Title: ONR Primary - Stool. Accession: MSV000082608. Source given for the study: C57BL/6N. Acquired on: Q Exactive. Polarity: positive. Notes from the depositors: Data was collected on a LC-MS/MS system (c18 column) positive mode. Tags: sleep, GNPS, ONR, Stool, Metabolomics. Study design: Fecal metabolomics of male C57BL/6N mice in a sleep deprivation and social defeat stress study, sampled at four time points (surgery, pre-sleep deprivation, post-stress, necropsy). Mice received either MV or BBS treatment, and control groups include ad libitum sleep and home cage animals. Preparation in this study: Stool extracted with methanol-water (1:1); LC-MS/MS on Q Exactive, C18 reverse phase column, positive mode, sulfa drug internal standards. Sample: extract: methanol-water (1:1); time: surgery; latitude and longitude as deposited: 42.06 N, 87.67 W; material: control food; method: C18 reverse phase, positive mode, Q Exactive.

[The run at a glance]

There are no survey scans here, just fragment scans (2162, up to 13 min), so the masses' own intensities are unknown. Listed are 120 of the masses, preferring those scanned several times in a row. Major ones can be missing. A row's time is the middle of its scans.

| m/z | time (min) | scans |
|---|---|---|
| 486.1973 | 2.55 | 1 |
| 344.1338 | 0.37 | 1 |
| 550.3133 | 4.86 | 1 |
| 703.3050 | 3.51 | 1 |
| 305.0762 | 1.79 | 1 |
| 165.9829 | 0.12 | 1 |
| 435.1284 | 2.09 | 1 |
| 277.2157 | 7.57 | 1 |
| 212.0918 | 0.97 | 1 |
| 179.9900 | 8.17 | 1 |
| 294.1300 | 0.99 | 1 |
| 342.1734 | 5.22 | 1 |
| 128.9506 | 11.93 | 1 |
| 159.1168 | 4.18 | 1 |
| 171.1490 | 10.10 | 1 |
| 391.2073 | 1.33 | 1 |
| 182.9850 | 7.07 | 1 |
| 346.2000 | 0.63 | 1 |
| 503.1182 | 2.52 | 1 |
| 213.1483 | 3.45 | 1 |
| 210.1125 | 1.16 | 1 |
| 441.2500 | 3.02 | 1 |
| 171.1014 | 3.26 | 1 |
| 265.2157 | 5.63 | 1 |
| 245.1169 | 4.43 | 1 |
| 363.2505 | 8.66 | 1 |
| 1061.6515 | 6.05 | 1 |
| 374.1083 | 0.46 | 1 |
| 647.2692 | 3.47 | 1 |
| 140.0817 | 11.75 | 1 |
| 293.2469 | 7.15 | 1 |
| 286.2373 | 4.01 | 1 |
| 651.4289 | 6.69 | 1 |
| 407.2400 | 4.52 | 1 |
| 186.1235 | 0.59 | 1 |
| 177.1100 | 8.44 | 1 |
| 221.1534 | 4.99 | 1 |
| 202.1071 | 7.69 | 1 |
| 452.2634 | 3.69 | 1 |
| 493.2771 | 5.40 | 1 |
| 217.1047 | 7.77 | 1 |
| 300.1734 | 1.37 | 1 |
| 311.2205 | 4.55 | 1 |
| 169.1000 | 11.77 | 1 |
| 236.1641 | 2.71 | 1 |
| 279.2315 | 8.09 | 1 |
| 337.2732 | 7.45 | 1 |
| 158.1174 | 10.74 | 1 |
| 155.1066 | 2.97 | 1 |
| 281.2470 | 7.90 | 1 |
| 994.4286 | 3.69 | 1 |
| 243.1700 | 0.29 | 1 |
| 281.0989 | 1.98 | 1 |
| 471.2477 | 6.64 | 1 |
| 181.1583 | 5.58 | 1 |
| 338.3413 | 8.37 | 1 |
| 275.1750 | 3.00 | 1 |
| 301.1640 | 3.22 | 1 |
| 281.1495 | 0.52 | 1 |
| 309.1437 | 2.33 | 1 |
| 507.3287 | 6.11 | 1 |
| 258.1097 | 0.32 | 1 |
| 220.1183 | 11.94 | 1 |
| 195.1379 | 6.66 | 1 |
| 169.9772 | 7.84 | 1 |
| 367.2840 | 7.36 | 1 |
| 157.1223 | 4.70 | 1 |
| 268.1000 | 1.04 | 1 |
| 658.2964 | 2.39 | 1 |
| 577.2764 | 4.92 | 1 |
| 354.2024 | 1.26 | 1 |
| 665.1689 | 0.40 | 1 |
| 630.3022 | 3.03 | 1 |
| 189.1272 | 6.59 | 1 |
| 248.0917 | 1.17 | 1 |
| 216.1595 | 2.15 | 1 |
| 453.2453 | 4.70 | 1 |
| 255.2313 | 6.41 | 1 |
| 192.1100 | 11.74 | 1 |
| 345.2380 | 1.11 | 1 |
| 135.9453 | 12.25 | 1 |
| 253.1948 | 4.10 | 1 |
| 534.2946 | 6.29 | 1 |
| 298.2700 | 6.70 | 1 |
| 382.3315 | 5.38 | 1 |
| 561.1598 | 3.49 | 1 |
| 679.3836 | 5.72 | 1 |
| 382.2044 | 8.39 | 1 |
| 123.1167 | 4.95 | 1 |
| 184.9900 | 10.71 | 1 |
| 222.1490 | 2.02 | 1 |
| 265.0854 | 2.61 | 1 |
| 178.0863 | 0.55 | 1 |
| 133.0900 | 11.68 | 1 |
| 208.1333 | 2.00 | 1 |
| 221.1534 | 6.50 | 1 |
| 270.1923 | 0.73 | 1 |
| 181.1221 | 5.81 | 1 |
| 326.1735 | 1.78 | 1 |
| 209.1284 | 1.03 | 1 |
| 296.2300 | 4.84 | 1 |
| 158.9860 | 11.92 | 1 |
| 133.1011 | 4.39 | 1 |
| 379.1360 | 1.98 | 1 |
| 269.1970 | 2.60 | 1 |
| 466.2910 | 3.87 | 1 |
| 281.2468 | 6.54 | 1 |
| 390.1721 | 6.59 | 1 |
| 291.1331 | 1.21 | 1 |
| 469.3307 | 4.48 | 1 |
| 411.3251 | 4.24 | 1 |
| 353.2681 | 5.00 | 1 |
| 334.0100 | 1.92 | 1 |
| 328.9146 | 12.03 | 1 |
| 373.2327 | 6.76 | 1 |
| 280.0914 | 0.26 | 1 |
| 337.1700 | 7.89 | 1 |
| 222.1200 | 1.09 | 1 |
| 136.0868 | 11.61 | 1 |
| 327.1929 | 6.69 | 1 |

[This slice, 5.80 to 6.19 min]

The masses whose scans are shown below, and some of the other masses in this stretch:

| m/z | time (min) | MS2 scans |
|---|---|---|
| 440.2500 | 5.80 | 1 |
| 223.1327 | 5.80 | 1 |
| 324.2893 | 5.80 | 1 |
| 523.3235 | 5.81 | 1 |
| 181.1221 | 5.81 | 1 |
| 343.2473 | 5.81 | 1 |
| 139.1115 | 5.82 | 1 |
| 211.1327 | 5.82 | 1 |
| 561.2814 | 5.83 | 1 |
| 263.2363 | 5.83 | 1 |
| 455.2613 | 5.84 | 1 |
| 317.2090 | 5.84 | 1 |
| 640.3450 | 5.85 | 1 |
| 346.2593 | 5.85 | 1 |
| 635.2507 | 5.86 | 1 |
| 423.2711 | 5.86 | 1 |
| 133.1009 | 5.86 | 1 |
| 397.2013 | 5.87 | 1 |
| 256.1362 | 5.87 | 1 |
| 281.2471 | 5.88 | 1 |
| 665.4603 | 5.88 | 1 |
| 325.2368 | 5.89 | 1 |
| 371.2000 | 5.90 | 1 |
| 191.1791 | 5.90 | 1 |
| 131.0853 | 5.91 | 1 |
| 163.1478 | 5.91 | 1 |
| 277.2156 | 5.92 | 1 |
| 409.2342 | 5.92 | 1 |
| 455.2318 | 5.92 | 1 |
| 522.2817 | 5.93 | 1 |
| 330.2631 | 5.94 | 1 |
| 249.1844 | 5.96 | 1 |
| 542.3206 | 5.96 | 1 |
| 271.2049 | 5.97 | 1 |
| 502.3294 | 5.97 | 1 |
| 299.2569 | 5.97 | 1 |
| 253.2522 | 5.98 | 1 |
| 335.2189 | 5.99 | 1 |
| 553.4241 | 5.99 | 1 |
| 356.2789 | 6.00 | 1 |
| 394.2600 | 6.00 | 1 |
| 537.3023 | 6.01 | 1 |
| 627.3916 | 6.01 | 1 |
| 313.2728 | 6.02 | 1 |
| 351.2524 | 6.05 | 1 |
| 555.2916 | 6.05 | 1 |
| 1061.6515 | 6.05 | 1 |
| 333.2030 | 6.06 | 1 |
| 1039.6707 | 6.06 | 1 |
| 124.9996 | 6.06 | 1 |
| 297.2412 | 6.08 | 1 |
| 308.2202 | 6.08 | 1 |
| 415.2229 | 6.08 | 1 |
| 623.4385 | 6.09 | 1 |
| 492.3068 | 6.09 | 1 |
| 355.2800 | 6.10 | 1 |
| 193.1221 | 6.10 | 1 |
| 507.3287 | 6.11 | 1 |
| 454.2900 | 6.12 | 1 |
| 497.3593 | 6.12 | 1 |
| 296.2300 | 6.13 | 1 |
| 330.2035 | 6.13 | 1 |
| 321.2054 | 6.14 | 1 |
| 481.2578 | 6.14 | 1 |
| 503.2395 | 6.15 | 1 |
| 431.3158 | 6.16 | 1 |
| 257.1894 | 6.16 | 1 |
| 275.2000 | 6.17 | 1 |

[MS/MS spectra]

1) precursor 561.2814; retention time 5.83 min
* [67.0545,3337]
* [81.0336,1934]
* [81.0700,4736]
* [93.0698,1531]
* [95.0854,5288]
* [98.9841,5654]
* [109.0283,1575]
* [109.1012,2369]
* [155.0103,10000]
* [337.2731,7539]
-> Tentatively the lipid LPI 18:2 (C27H49O12P, [M+H-2H2O]+).
Peak formulas, by exact mass:
- 67.0545 = C5H7+
- 81.0336 = C5H5O+
- 81.0700 = C6H9+
- 93.0698 = C7H9+
- 95.0854 = C7H11+
- 98.9841 = H4O4P+
- 109.0283 = C6H5O2+
- 109.1012 = C8H13+
- 155.0103 = C3H8O5P+
- 337.2731 = C21H37O3+

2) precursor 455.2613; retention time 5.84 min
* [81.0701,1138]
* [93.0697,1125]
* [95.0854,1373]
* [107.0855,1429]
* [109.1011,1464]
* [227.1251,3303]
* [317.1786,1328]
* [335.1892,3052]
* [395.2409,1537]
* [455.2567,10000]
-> Mass differences fit C2H4O2 to 395.2409. Low-mass fragments fit 109.1011 C8H13+, 107.0855 C8H11+, 95.0854 C7H11+, 93.0697 C7H9+, 81.0701 C6H9+.

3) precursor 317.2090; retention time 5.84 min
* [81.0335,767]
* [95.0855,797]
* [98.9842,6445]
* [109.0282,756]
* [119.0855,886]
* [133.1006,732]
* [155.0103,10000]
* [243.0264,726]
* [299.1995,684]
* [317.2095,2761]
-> Best ion formula, uncertain: C18H30NaO3+. The call may need more than this one scan.

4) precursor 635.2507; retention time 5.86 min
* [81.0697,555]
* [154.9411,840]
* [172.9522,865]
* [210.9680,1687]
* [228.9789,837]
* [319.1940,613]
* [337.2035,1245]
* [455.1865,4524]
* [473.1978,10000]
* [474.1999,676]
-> Mass differences fit C6H10O5 to 473.1978, C6H12O6 to 455.1865. Low-mass fragments fit 81.0697 C6H9+.

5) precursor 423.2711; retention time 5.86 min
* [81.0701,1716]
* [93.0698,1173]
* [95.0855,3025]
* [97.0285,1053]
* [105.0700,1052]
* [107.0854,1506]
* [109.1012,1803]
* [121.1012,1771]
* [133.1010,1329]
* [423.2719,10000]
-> Low-mass fragments fit 133.1010 C10H13+, 121.1012 C9H13+, 109.1012 C8H13+, 107.0854 C8H11+, 105.0700 C8H9+, 97.0285 C5H5O2+, 95.0855 C7H11+, 93.0698 C7H9+, 81.0701 C6H9+. Ranked ion formulas (unconfirmed): C22H38F3O4+, score 0.25; C22H40NaO6+, score 0.12.

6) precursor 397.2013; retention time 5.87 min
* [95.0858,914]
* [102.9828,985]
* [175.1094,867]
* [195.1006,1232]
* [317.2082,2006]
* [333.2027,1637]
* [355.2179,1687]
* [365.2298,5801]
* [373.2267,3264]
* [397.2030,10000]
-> Low-mass fragments fit 95.0858 C7H11+.

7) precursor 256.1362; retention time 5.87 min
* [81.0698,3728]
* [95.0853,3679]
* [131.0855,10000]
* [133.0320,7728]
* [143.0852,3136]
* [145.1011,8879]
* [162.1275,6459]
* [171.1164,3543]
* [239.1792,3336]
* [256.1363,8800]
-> Best ion formula, uncertain: C13H22NO2S+.
Peak formulas, by exact mass:
- 81.0698 = C6H9+
- 95.0853 = C7H11+
- 131.0855 = C10H11+
- 133.0320 = C5H9O2S+
- 143.0852 = C11H11+
- 145.1011 = C11H13+
- 162.1275 = C11H16N+ (loss of C2H6O2S)
- 171.1164 = C13H15+
- 256.1363 = C13H22NO2S+ (precursor)

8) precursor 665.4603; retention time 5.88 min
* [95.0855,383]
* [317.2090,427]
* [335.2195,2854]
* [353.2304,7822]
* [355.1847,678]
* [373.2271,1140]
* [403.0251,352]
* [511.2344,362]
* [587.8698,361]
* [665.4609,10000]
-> Likely formula C36H66O9 ([M+Na]+, ion C36H66NaO9+). A better scan would help confirm this.
Peak formulas, by exact mass:
- 95.0855 = C7H11+
- 317.2090 = C18H30NaO3+
- 335.2195 = C18H32NaO4+
- 353.2304 = C18H34NaO5+
- 665.4609 = C36H66NaO9+ (precursor)

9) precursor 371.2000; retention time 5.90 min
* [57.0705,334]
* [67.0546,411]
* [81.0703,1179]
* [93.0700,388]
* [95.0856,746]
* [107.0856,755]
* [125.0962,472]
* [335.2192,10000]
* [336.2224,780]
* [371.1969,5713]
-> Low-mass fragments fit 107.0856 C8H11+, 95.0856 C7H11+, 81.0703 C6H9+.

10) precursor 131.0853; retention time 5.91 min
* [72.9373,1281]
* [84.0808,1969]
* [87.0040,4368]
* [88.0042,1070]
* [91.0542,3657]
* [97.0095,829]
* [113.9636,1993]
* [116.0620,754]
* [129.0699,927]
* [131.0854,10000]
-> Low-mass fragments fit 129.0699 C10H9+, 91.0542 C7H7+.

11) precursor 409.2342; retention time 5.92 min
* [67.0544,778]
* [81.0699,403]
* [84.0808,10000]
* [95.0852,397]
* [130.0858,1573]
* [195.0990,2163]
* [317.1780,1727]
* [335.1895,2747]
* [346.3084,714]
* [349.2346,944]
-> Low-mass fragments fit 84.0808 C5H10N+, 67.0544 C5H7+.

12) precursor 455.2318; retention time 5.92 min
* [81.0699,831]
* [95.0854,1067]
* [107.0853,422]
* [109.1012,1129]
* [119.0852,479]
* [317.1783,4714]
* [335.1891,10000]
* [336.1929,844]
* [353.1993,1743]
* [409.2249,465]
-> Low-mass fragments fit 109.1012 C8H13+, 95.0854 C7H11+, 81.0699 C6H9+. Ranked ion formulas (unconfirmed): C21H35N4O5S+, score 0.47; C20H41O7P2+, score 0.44.

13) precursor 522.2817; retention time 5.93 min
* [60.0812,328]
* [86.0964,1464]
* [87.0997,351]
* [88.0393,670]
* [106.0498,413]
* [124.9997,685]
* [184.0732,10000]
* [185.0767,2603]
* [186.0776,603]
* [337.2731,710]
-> Probably LPS 18:2, C24H44NO9P, as [M+H]+. A better scan would help confirm this.
Peak formulas, by exact mass:
- 86.0964 = C5H12N+
- 88.0393 = C3H6NO2+
- 106.0498 = C3H8NO3+
- 124.9997 = C2H6O4P+
- 184.0732 = C5H15NO4P+
- 337.2731 = C21H37O3+

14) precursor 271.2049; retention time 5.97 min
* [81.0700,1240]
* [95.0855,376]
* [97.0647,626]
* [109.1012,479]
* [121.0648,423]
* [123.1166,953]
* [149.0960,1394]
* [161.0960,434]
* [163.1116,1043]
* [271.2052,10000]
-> Ion formula C19H27O+; adduct and structure open.
Peak formulas, by exact mass:
- 81.0700 = C6H9+
- 95.0855 = C7H11+
- 97.0647 = C6H9O+
- 109.1012 = C8H13+
- 121.0648 = C8H9O+
- 123.1166 = C9H15+
- 149.0960 = C10H13O+
- 161.0960 = C11H13O+
- 163.1116 = C11H15O+
- 271.2052 = C19H27O+ (precursor)

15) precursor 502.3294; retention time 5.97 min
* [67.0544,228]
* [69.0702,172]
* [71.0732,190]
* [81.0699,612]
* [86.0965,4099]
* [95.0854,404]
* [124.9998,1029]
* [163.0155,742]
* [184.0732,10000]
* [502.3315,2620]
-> Ion formula C26H49NO6P+; adduct and structure open.
Peak formulas, by exact mass:
- 81.0699 = C6H9+
- 86.0965 = C5H12N+
- 95.0854 = C7H11+
- 124.9998 = C2H6O4P+
- 163.0155 = C5H8O4P+
- 184.0732 = C5H15NO4P+
- 502.3315 = C26H49NO6P+ (precursor)

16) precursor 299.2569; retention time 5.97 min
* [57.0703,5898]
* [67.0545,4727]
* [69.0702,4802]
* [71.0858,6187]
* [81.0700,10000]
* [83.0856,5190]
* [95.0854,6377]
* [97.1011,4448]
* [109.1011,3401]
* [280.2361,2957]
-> Ion formula C18H35O3+; adduct and structure open. Class: Fatty Acyls.
Peak formulas, by exact mass:
- 57.0703 = C4H9+
- 67.0545 = C5H7+
- 69.0702 = C5H9+
- 71.0858 = C5H11+
- 81.0700 = C6H9+
- 83.0856 = C6H11+
- 95.0854 = C7H11+
- 97.1011 = C7H13+
- 109.1011 = C8H13+

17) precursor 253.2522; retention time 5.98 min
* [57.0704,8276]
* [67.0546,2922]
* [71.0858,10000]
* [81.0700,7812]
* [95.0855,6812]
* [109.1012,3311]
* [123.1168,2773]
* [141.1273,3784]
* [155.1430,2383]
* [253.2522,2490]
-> Ion formula C17H33O+; adduct and structure open.
Peak formulas, by exact mass:
- 57.0704 = C4H9+
- 67.0546 = C5H7+
- 71.0858 = C5H11+
- 81.0700 = C6H9+
- 95.0855 = C7H11+
- 109.1012 = C8H13+
- 123.1168 = C9H15+
- 141.1273 = C9H17O+
- 155.1430 = C10H19O+ (loss of C7H14)
- 253.2522 = C17H33O+ (precursor)

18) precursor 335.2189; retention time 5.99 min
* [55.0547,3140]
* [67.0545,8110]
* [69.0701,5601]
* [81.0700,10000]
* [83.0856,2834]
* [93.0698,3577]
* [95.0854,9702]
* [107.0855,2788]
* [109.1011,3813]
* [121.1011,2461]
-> Likely formula C18H32O4 ([M+Na]+, ion C18H32NaO4+).
Peak formulas, by exact mass:
- 55.0547 = C4H7+
- 67.0545 = C5H7+
- 69.0701 = C5H9+
- 81.0700 = C6H9+
- 83.0856 = C6H11+
- 93.0698 = C7H9+
- 95.0854 = C7H11+
- 107.0855 = C8H11+
- 109.1011 = C8H13+
- 121.1011 = C9H13+

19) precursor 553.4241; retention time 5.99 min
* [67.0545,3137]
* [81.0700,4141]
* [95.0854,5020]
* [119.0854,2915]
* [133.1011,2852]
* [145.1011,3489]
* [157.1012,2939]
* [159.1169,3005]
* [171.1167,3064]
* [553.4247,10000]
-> Best ion formula, uncertain: C36H57O4+.
Peak formulas, by exact mass:
- 67.0545 = C5H7+
- 81.0700 = C6H9+
- 95.0854 = C7H11+
- 119.0854 = C9H11+
- 133.1011 = C10H13+
- 145.1011 = C11H13+
- 157.1012 = C12H13+
- 159.1169 = C12H15+
- 171.1167 = C13H15+
- 553.4247 = C36H57O4+ (precursor)

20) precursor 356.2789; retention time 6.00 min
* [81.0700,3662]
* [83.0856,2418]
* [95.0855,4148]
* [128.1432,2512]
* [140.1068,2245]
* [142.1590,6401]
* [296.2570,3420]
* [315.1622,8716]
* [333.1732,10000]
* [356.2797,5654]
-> Ion formula C20H38NO4+; adduct and structure open.
Peak formulas, by exact mass:
- 81.0700 = C6H9+
- 83.0856 = C6H11+
- 95.0855 = C7H11+
- 128.1432 = C8H18N+
- 140.1068 = C8H14NO+
- 142.1590 = C9H20N+
- 296.2570 = C18H34NO2+ (loss of C2H4O2)
- 356.2797 = C20H38NO4+ (precursor)

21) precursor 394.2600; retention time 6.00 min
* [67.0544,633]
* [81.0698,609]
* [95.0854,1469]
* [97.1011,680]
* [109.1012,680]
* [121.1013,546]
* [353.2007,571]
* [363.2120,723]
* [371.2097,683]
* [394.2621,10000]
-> Low-mass fragments fit 121.1013 C9H13+, 109.1012 C8H13+, 97.1011 C7H13+, 95.0854 C7H11+, 81.0698 C6H9+, 67.0544 C5H7+.

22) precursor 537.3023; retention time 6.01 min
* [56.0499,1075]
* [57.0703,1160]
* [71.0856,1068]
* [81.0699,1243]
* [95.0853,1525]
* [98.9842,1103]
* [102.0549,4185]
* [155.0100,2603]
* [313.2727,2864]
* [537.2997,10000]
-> Low-mass fragments fit 102.0549 C4H8NO2+, 95.0853 C7H11+, 81.0699 C6H9+, 71.0856 C5H11+, 57.0703 C4H9+, 56.0499 C3H6N+.

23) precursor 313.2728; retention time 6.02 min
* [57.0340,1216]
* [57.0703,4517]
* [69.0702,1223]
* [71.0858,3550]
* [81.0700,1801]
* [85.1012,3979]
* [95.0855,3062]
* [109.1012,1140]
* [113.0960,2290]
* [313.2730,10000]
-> Ion formula C19H37O3+; adduct and structure open. Class: Glycerolipids.
Peak formulas, by exact mass:
- 57.0340 = C3H5O+
- 57.0703 = C4H9+
- 69.0702 = C5H9+
- 71.0858 = C5H11+
- 81.0700 = C6H9+
- 85.1012 = C6H13+
- 95.0855 = C7H11+
- 109.1012 = C8H13+
- 113.0960 = C7H13O+
- 313.2730 = C19H37O3+ (precursor)

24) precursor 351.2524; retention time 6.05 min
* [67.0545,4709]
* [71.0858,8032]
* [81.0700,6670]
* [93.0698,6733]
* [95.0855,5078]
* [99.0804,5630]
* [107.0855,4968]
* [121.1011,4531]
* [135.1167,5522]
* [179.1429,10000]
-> Ion formula C21H35O4+; adduct and structure open.
Peak formulas, by exact mass:
- 67.0545 = C5H7+
- 71.0858 = C5H11+
- 81.0700 = C6H9+
- 93.0698 = C7H9+
- 95.0855 = C7H11+
- 99.0804 = C6H11O+
- 107.0855 = C8H11+
- 121.1011 = C9H13+
- 135.1167 = C10H15+
- 179.1429 = C12H19O+

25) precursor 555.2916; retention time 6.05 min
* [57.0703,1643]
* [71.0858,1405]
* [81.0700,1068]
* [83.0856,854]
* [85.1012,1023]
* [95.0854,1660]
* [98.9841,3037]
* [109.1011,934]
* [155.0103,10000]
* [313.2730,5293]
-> Probably LPI 16:0, C25H49O12P, as [M+H-H2O]+.
Peak formulas, by exact mass:
- 57.0703 = C4H9+
- 71.0858 = C5H11+
- 81.0700 = C6H9+
- 83.0856 = C6H11+
- 85.1012 = C6H13+
- 95.0854 = C7H11+
- 98.9841 = H4O4P+
- 109.1011 = C8H13+
- 155.0103 = C3H8O5P+
- 313.2730 = C19H37O3+

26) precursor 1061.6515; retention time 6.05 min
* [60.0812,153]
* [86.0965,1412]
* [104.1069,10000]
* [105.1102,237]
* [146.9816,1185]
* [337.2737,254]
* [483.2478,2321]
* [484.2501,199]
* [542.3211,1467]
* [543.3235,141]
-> Ion formula C52H100N2NaO14P2+; adduct and structure open.
Peak formulas, by exact mass:
- 86.0965 = C5H12N+
- 104.1069 = C5H14NO+
- 146.9816 = C2H5NaO4P+

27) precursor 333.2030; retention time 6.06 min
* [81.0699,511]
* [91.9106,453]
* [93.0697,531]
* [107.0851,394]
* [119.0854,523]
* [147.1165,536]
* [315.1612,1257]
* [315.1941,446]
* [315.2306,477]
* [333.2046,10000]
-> Likely formula C18H30O4 ([M+Na]+, ion C18H30NaO4+). A better scan would help confirm this.
Peak formulas, by exact mass:
- 81.0699 = C6H9+
- 93.0697 = C7H9+
- 107.0851 = C8H11+
- 119.0854 = C9H11+
- 147.1165 = C11H15+
- 315.1941 = C18H28NaO3+ (loss of H2O)
- 333.2046 = C18H30NaO4+ (precursor)

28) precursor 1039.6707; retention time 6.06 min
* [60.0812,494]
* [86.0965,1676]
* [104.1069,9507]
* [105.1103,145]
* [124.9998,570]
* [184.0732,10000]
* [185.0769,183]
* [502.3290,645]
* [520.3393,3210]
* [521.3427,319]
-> Best ion formula, uncertain: C52H101N2O14P2+. Class: Glycerophospholipids.
Peak formulas, by exact mass:
- 60.0812 = C3H10N+
- 86.0965 = C5H12N+
- 104.1069 = C5H14NO+
- 124.9998 = C2H6O4P+
- 184.0732 = C5H15NO4P+
- 502.3290 = C26H49NO6P+

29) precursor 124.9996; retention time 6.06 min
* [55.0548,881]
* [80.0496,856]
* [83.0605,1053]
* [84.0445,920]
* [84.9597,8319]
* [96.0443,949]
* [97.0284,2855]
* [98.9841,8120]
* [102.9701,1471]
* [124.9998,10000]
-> Likely inorganic or metal-containing ion. A better scan would help confirm this.

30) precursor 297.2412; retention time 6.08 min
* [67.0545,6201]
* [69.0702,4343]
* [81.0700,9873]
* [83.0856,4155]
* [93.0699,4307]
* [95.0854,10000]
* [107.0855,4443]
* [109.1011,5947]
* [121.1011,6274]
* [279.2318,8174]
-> Ion formula C18H33O3+; adduct and structure open.
Peak formulas, by exact mass:
- 67.0545 = C5H7+
- 69.0702 = C5H9+
- 81.0700 = C6H9+
- 83.0856 = C6H11+
- 93.0699 = C7H9+
- 95.0854 = C7H11+
- 107.0855 = C8H11+
- 109.1011 = C8H13+
- 121.1011 = C9H13+
- 279.2318 = C18H31O2+ (loss of H2O)

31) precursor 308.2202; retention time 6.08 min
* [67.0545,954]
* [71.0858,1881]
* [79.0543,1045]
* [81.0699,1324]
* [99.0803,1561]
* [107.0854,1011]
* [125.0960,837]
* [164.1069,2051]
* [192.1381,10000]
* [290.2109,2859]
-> Likely formula C18H29NO3 ([M+H]+, ion C18H30NO3+).
Peak formulas, by exact mass:
- 67.0545 = C5H7+
- 71.0858 = C5H11+
- 79.0543 = C6H7+
- 81.0699 = C6H9+
- 99.0803 = C6H11O+
- 107.0854 = C8H11+
- 125.0960 = C8H13O+
- 164.1069 = C10H14NO+
- 192.1381 = C12H18NO+
- 290.2109 = C18H28NO2+ (loss of H2O)

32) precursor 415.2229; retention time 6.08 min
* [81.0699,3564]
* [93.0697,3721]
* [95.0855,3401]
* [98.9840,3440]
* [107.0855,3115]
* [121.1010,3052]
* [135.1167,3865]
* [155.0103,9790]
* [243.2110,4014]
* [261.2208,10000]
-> Low-mass fragments fit 135.1167 C10H15+, 121.1010 C9H13+, 107.0855 C8H11+, 95.0855 C7H11+, 93.0697 C7H9+, 81.0699 C6H9+. Ranked ion formulas (unconfirmed): C21H36O6P+, score 0.30.

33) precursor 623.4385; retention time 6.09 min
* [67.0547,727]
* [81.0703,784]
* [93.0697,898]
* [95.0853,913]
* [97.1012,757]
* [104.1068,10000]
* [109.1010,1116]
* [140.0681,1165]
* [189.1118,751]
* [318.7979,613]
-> Low-mass fragments fit 109.1010 C8H13+, 104.1068 C5H14NO+, 97.1012 C7H13+, 95.0853 C7H11+, 93.0697 C7H9+, 81.0703 C6H9+, 67.0547 C5H7+.

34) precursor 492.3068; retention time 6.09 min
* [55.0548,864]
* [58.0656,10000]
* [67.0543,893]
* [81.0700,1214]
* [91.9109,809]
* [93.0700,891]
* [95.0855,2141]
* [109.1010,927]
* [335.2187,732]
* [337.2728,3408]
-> Likely formula C24H46NO7P ([M+H]+, ion C24H47NO7P+).
Peak formulas, by exact mass:
- 55.0548 = C4H7+
- 58.0656 = C3H8N+
- 67.0543 = C5H7+
- 81.0700 = C6H9+
- 93.0700 = C7H9+
- 95.0855 = C7H11+
- 109.1010 = C8H13+
- 337.2728 = C21H37O3+
Candidates for C24H46NO7P [M+H]+, with the chance of each:
- 0.09 CCCCCC=CCC=CCCCCCCCC(=O)OC(CO)COP(=O)(O)OCCNC (in silico)
- 0.06 CCCCCC=CCC=CCCCCCCCC(=O)OCC(O)COP(=O)(O)OCCNC (in silico)
- 0.85 something else

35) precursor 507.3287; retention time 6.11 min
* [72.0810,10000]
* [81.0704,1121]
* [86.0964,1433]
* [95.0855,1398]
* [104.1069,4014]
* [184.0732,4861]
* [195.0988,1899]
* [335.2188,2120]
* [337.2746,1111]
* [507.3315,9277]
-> Low-mass fragments fit 104.1069 C5H14NO+, 95.0855 C7H11+, 86.0964 C5H12N+, 81.0704 C6H9+, 72.0810 C4H10N+.

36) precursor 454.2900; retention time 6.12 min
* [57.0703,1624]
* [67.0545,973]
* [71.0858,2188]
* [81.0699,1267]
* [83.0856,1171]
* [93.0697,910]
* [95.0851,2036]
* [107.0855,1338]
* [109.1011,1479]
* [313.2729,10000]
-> Level 3: LPE 16:0 | C21H44NO7P | [M+H]+. Branching and the place of the chain on the backbone are not determined.
Peak formulas, by exact mass:
- 57.0703 = C4H9+
- 67.0545 = C5H7+
- 71.0858 = C5H11+
- 81.0699 = C6H9+
- 83.0856 = C6H11+
- 93.0697 = C7H9+
- 95.0851 = C7H11+
- 107.0855 = C8H11+
- 109.1011 = C8H13+
- 313.2729 = C19H37O3+

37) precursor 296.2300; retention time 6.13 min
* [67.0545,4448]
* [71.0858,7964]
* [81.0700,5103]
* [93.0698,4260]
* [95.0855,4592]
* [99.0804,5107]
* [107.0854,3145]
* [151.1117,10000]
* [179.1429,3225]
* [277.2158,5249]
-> Tentatively the lipid FA 18:3;O (C18H30O3, [M+H]+). What was isolated is the M+1 isotope of that ion.

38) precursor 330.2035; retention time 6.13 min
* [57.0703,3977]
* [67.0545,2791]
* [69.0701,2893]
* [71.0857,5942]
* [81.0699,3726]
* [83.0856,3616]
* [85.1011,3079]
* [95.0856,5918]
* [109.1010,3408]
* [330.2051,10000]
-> Elutes with scan 31, and together they fit one molecule, C18H29NO3, as [M+H]+ there and [M+Na]+ here. That would make the ion C18H29NNaO3+.
Peak formulas, by exact mass:
- 57.0703 = C4H9+
- 67.0545 = C5H7+
- 69.0701 = C5H9+
- 71.0857 = C5H11+
- 81.0699 = C6H9+
- 83.0856 = C6H11+
- 85.1011 = C6H13+
- 95.0856 = C7H11+
- 109.1010 = C8H13+
- 330.2051 = C18H29NNaO3+ (precursor)

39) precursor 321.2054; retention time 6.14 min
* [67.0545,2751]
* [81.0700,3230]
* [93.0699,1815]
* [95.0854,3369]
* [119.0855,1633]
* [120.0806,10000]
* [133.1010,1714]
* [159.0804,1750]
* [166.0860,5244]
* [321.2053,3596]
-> Low-mass fragments fit 133.1010 C10H13+, 120.0806 C8H10N+, 119.0855 C9H11+, 95.0854 C7H11+, 93.0699 C7H9+, 81.0700 C6H9+, 67.0545 C5H7+.

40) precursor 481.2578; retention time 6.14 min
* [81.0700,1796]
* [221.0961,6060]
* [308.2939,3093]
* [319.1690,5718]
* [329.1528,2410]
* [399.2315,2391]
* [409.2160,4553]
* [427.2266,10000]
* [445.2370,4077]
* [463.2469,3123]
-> Likely formula C29H36O6 ([M+H]+, ion C29H37O6+).
Peak formulas, by exact mass:
- 81.0700 = C6H9+
- 221.0961 = C16H13O+
- 319.1690 = C22H23O2+
- 399.2315 = C28H31O2+
- 409.2160 = C29H29O2+
- 427.2266 = C29H31O3+ (loss of 3 H2O)
- 445.2370 = C29H33O4+ (loss of 2 H2O)
- 463.2469 = C29H35O5+ (loss of H2O)

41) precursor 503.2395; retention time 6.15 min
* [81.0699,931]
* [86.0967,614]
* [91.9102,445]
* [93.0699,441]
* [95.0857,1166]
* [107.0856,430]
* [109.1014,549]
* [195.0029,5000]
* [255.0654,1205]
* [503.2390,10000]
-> Comes out with scan 40, and the two masses fit one molecule, C29H36O6, as [M+H]+ there and [M+Na]+ here. Without that clue: Low-mass fragments fit 109.1014 C8H13+, 107.0856 C8H11+, 95.0857 C7H11+, 93.0699 C7H9+, 86.0967 C5H12N+, 81.0699 C6H9+.

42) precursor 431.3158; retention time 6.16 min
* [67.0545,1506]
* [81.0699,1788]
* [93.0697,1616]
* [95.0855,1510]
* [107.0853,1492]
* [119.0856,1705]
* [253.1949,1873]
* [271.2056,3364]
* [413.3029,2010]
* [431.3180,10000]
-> Low-mass fragments fit 119.0856 C9H11+, 107.0853 C8H11+, 95.0855 C7H11+, 93.0697 C7H9+, 81.0699 C6H9+, 67.0545 C5H7+.

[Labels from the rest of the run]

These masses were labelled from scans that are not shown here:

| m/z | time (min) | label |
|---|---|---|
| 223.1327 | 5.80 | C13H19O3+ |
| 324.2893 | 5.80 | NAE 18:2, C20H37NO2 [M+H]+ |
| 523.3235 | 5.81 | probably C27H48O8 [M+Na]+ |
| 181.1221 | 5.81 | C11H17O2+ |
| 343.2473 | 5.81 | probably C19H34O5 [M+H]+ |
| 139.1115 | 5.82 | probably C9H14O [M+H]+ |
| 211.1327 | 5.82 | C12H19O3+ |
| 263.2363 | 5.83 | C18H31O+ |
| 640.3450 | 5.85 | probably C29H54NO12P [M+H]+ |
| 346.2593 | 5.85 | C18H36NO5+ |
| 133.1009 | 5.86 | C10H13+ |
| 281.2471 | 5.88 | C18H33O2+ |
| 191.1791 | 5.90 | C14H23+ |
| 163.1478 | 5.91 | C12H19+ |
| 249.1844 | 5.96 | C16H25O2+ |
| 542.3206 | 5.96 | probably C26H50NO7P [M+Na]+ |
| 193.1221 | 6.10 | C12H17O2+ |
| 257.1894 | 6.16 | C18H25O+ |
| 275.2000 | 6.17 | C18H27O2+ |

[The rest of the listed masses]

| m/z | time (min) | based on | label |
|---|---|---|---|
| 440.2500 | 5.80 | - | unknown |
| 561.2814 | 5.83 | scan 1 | tentatively LPI 18:2, C27H49O12P [M+H-2H2O]+ |
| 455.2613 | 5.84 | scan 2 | unknown |
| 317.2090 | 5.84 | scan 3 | tentatively C18H30NaO3+ |
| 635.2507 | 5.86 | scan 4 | unknown |
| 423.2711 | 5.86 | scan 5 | unknown |
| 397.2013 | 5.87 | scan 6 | unknown |
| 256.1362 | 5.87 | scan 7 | tentatively C13H22NO2S+ |
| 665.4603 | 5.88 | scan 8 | probably C36H66O9 [M+Na]+ |
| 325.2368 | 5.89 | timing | probably [M+H-H2O]+ of the molecule that gives 343.2473 (C19H34O5) |
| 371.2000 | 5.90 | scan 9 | unknown |
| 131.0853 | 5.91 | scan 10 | unknown |
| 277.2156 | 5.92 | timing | probably [M+H-2H2O]+ of the molecule that gives 335.2189 (C18H32O4) |
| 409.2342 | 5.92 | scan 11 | unknown |
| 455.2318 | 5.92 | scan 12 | unknown |
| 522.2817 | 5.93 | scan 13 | likely LPS 18:2, C24H44NO9P [M+H]+ |
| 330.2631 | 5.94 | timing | probably [M+NH4]+ of the molecule that gives 335.2189 (C18H32O4) |
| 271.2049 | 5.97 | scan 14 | C19H27O+ |
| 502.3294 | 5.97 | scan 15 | C26H49NO6P+ |
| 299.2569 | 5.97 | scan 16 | C18H35O3+ |
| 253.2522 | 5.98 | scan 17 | C17H33O+ |
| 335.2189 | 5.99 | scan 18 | probably C18H32O4 [M+Na]+ |
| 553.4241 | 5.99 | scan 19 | tentatively C36H57O4+ |
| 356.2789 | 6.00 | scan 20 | C20H38NO4+ |
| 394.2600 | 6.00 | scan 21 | unknown |
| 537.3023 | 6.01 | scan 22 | unknown |
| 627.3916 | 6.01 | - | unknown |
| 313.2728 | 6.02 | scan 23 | C19H37O3+ |
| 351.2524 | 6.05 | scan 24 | C21H35O4+ |
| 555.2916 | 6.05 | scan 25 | likely LPI 16:0, C25H49O12P [M+H-H2O]+ |
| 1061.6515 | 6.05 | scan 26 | C52H100N2NaO14P2+ |
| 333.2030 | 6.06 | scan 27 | probably C18H30O4 [M+Na]+ |
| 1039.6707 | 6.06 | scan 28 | tentatively C52H101N2O14P2+ |
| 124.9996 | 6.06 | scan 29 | probably an inorganic or metal-containing ion |
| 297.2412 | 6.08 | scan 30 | C18H33O3+ |
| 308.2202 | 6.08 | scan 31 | probably C18H29NO3 [M+H]+ |
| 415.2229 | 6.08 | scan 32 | unknown |
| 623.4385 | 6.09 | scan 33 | unknown |
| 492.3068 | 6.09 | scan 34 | probably C24H46NO7P [M+H]+ |
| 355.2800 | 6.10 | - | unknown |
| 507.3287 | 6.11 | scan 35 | unknown |
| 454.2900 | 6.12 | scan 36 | LPE 16:0, C21H44NO7P [M+H]+ |
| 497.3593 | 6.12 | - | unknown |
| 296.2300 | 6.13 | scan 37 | perhaps an isotope peak of C18H31O3+ |
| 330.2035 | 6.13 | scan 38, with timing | probably [M+Na]+ of the molecule that gives 308.2202 (C18H29NO3) |
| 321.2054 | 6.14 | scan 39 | unknown |
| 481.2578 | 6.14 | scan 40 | probably C29H36O6 [M+H]+ |
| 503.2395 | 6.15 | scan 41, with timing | probably [M+Na]+ of the molecule that gives 481.2578 (C29H36O6) |
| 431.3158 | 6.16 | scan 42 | unknown |

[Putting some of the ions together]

- At 5.81 min, 2 masses probably come from one molecule, C19H34O5: 343.2473 [M+H]+ and 325.2368 [M+H-H2O]+.
- At 5.99 min, 3 masses probably come from one molecule, C18H32O4: 335.2189 [M+Na]+, 330.2631 [M+NH4]+ and 277.2156 [M+H-2H2O]+.
- At 6.08 min, 2 masses probably come from one molecule, C18H29NO3: 308.2202 [M+H]+ and 330.2035 [M+Na]+.
- At 6.14 min, 2 masses probably come from one molecule, C29H36O6: 481.2578 [M+H]+ and 503.2395 [M+Na]+.